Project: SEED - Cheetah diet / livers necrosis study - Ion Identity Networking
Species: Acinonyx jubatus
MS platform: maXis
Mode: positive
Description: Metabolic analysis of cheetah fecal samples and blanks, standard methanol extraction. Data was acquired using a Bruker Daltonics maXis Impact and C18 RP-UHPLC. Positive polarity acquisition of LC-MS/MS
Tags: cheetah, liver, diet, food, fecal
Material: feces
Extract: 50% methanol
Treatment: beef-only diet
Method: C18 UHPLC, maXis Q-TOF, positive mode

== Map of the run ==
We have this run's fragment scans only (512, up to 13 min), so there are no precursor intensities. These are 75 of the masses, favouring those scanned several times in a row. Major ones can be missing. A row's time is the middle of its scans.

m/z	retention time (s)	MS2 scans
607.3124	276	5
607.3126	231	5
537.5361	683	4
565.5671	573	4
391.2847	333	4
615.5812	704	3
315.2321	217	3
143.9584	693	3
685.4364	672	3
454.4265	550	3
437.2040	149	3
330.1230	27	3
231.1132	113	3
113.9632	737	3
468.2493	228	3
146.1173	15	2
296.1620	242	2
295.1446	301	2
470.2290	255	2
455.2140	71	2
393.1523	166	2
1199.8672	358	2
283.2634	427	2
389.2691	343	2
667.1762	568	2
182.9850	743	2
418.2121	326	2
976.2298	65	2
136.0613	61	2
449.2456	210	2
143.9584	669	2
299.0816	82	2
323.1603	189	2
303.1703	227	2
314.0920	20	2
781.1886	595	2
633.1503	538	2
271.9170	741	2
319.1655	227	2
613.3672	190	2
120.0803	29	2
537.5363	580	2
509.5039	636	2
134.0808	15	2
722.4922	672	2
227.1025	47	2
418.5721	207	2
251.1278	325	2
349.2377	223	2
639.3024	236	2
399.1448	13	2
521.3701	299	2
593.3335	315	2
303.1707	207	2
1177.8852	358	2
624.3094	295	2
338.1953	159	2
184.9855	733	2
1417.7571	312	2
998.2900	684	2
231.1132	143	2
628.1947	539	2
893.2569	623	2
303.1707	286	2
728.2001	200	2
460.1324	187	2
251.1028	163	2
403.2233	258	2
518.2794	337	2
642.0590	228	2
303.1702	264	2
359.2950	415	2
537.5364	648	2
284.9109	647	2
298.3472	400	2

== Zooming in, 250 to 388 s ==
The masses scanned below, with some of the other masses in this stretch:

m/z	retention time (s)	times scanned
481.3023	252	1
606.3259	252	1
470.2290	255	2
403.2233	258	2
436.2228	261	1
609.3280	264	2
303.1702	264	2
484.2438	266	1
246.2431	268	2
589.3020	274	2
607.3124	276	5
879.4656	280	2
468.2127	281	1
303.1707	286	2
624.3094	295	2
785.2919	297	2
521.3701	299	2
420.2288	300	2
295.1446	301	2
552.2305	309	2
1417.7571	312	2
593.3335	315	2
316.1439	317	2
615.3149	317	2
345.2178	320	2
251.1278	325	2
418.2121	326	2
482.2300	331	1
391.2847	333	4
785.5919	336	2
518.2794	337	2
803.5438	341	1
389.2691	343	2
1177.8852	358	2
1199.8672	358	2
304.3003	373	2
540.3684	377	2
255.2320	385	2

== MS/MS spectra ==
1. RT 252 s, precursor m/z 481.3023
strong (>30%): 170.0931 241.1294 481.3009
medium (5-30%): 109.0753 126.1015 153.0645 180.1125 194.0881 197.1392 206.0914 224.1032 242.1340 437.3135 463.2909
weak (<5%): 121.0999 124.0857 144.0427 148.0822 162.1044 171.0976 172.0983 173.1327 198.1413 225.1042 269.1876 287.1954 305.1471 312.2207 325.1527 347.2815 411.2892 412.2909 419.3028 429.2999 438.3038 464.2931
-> Ion C24H41N4O6+, likely [M+H]+ of C24H40N4O6; structure open. Likely class: Peptidomimetics.
Annotated peaks:
481.3009 C24H41N4O6+ precursor
463.2909 C24H39N4O5+ (H2O lost)
241.1294 C10H17N4O3+
224.1032 C10H14N3O3+
206.0914 C10H12N3O2+
197.1392 C9H17N4O+
180.1125 C9H14N3O+
173.1327 C13H17+
153.0645 C7H9N2O2+
126.1015 C6H12N3+
124.0857 C6H10N3+
109.0753 C6H9N2+
Structure candidates for C24H40N4O6 [M+H]+, most likely first:
Cn1cncc1CC(NC(=O)CCNC(=O)CCCCCCCCCCCCC(=O)O)C(=O)O (in silico): 0.25
other: 0.75

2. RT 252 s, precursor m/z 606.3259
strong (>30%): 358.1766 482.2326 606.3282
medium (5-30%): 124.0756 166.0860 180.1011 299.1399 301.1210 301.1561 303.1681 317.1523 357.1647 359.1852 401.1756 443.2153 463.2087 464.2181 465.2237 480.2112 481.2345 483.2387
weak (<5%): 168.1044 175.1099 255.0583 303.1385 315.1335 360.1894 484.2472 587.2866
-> By mass alone: 166.0860 C9H12NO2+, 124.0756 C7H10NO+. No formula scored well. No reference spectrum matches.

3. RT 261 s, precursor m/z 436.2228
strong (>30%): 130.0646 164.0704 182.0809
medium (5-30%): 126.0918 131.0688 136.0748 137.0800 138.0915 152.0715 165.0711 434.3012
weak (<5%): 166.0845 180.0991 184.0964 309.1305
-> Best ion formula, uncertain: C25H30N3O4+.
Annotated peaks:
184.0964 C9H14NO3+
182.0809 C9H12NO3+
164.0704 C9H10NO2+
138.0915 C8H12NO+
137.0800 C5H13O4+
136.0748 C8H10NO+
130.0646 C9H8N+
126.0918 C7H12NO+

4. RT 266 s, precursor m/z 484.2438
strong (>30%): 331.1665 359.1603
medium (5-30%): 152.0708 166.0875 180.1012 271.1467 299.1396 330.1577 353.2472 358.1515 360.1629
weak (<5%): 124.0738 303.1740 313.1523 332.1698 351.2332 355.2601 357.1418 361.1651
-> Best ion formula, uncertain: C26H34N3O6+. This scan alone may not settle the call.
Annotated peaks:
359.1603 C19H23N2O5+ (C7H11NO lost)
358.1515 C19H22N2O5+•
353.2472 C24H33O2+ (C2HN3O4 lost)
331.1665 C21H21N3O+•
271.1467 C21H19+
180.1012 C10H14NO2+
152.0708 C8H10NO2+

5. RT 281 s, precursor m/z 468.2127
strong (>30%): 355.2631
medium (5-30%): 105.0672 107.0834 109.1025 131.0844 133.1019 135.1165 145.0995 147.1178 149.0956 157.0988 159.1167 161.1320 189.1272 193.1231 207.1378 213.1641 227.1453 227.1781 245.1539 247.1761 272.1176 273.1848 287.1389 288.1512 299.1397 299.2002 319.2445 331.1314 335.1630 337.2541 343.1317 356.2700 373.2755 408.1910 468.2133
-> Precursor loses C2H4O2 to 408.1910. By mass alone: 161.1320 C12H17+, 159.1167 C12H15+, 149.0956 C10H13O+, 135.1165 C10H15+. No formula scored well. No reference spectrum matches.

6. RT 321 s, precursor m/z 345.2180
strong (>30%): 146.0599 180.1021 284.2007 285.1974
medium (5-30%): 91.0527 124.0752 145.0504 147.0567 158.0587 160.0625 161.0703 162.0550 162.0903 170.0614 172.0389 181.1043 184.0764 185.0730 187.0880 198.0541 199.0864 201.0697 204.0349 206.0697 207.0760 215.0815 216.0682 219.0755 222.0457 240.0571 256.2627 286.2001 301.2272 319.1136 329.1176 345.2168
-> Ion formula C20H29N2O3+; adduct and structure open. This scan alone may not settle the call.

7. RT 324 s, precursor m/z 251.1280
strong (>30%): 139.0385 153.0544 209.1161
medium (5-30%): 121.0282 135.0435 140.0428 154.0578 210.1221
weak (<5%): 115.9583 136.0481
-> Ion C14H19O4+, likely [M+H]+ of C14H18O4; structure open.
Annotated peaks:
209.1161 C12H17O3+ (C2H2O lost)
153.0544 C8H9O3+ (C6H10O lost)
139.0385 C7H7O3+ (C7H12O lost)
135.0435 C8H7O2+ (C6H12O2 lost)
121.0282 C7H5O2+ (C7H14O2 lost)

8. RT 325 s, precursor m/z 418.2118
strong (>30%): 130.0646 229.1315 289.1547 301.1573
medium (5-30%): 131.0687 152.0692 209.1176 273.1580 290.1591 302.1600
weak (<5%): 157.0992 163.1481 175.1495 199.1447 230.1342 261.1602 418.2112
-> Ion C25H28N3O3+, likely [M+H]+ of C25H27N3O3; structure open.
Annotated peaks:
418.2112 C25H28N3O3+ precursor
301.1573 C22H21O+ (C3H7N3O2 lost)
289.1547 C16H21N2O3+ (C9H7N lost)
209.1176 C12H17O3+
163.1481 C12H19+
130.0646 C9H8N+

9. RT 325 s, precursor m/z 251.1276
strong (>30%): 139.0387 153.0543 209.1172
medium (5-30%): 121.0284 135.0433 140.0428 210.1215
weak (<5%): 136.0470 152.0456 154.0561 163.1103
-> Ion C14H19O4+, likely [M+H]+ of C14H18O4; structure open.
Annotated peaks:
209.1172 C12H17O3+ (C2H2O lost)
153.0543 C8H9O3+ (C6H10O lost)
139.0387 C7H7O3+ (C7H12O lost)
135.0433 C8H7O2+ (C6H12O2 lost)
121.0284 C7H5O2+ (C7H14O2 lost)

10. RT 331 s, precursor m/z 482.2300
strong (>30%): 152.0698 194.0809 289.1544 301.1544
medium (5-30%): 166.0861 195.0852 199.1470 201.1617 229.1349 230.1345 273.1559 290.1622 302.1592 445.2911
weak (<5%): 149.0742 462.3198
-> Ion C26H32N3O6+, likely [M+H]+ of C26H31N3O6; structure open.
Annotated peaks:
301.1544 C17H21N2O3+ (C9H11NO3 lost)
290.1622 C16H22N2O3+•
289.1544 C16H21N2O3+ (C10H11NO3 lost)
199.1470 C15H19+
194.0809 C10H12NO3+
166.0861 C9H12NO2+
152.0698 C8H10NO2+

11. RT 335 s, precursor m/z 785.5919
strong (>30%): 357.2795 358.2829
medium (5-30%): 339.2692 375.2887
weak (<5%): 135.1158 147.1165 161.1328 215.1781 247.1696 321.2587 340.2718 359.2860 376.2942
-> Ion formula C48H81O8+; adduct and structure open.

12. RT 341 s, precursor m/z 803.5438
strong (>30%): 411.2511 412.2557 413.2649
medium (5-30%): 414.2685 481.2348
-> Ion formula C48H76NaO8+; adduct and structure open. This scan alone may not settle the call.
Annotated peaks:
413.2649 C24H38NaO4+
411.2511 C26H35O4+

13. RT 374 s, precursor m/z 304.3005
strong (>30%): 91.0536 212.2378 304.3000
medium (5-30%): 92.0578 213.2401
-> Benzododecinium, CCCCCCCCCCCC[N+](C)(C)Cc1ccccc1 or a close isomer (C21H38N, [M]+).

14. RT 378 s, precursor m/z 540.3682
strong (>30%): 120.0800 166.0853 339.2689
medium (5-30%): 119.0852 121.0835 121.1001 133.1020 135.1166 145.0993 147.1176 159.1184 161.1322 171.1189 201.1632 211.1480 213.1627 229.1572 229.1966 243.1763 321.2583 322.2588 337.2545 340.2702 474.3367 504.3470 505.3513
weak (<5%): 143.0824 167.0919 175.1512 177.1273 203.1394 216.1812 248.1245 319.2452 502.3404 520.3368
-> [M+H]+ of C33H49NO5, probably Phe-DCA, CC(CCC(=O)NC(Cc1ccccc1)C(=O)O)C1CCC2C3CCC4CC(O)CCC4(C)C3CC(O)C12C. Likely class: Steroids and steroid derivatives.
Annotated peaks:
504.3470 C33H46NO3+ (2 H2O lost)
474.3367 C32H44NO2+
229.1572 C16H21O+
213.1627 C16H21+
211.1480 C16H19+
201.1632 C15H21+
177.1273 C12H17O+
167.0919 C6H15O5+
166.0853 C9H12NO2+ (piece *NC(Cc1ccccc1)C(=O)O)
161.1322 C12H17+
135.1166 C10H15+
121.1001 C9H13+
120.0800 C8H10N+ phenylalanine immonium
119.0852 C9H11+
Structure candidates for C33H49NO5 [M+H]+, most likely first:
Phe-DCA, CC(CCC(=O)NC(Cc1ccccc1)C(=O)O)C1CCC2C3CCC4CC(O)CCC4(C)C3CC(O)C12C: 0.71
Phenylalanine conjugated chenodeoxycholic acid, CC(CCC(=O)NC(Cc1ccccc1)C(=O)O)C1CCC2C3C(O)CC4CC(O)CCC4(C)C3CCC12C: 0.04
other: 0.25

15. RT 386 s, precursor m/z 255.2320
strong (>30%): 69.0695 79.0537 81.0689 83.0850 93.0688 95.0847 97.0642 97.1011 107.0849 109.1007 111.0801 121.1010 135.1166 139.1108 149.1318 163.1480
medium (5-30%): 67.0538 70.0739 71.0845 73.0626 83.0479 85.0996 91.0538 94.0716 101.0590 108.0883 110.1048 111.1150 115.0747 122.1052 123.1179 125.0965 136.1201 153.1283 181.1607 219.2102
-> Ion formula C16H31O2+; adduct and structure open. Likely class: Fatty Acyls.
Annotated peaks:
219.2102 C16H27+ (2 H2O lost)
139.1108 C9H15O+ (C7H16O lost)
135.1166 C10H15+
125.0965 C8H13O+ (C8H18O lost)
121.1010 C9H13+
115.0747 C6H11O2+ (C10H20 lost)
111.0801 C7H11O+ (C9H20O lost)
109.1007 C8H13+ (C8H18O2 lost)
107.0849 C8H11+
101.0590 C5H9O2+ (C11H22 lost)
97.1011 C7H13+ (C9H18O2 lost)
97.0642 C6H9O+ (C10H22O lost)
95.0847 C7H11+ (C9H20O2 lost)
93.0688 C7H9+
91.0538 C7H7+
83.0850 C6H11+ (C10H20O2 lost)
81.0689 C6H9+ (C10H22O2 lost)
79.0537 C6H7+
71.0845 C5H11+ (C11H20O2 lost)
69.0695 C5H9+ (C11H22O2 lost)
67.0538 C5H7+ (C11H24O2 lost)

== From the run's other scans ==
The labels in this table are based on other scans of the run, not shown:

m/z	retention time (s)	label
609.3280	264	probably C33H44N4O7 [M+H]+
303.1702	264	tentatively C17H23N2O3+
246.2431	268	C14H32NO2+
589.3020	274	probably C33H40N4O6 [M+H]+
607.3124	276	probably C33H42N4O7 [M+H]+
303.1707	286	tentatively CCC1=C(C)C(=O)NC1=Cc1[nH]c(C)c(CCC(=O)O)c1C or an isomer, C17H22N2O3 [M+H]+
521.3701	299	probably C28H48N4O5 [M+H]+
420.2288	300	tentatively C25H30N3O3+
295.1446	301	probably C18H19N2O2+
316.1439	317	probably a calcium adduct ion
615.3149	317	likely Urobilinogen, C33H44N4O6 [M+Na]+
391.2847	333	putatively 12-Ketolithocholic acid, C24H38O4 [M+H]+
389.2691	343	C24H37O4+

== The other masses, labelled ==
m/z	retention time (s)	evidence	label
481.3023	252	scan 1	probably C24H40N4O6 [M+H]+
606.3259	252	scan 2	unknown
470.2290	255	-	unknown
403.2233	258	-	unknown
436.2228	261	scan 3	tentatively C25H30N3O4+
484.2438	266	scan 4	tentatively C26H34N3O6+
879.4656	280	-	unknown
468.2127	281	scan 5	unknown
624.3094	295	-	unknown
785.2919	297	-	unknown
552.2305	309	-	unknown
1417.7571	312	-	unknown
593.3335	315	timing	probably [M+H]+ of the molecule that gives 615.3149 (likely Urobilinogen)
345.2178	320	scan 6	probably C20H29N2O3+
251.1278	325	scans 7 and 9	probably C14H18O4 [M+H]+
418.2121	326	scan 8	probably C25H27N3O3 [M+H]+
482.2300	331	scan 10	probably C26H31N3O6 [M+H]+
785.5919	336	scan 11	probably C48H81O8+
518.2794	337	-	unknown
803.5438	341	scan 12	probably C48H76NaO8+
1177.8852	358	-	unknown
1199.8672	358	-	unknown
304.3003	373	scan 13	likely Benzododecinium or an isomer, C21H38N [M]+, usually a lab contaminant
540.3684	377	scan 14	likely Phe-DCA, C33H49NO5 [M+H]+
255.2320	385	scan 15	C16H31O2+

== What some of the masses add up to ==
- At 317 s, 2 masses probably come from one molecule, likely Urobilinogen (C33H44N4O6): 615.3149 [M+Na]+ and 593.3335 [M+H]+.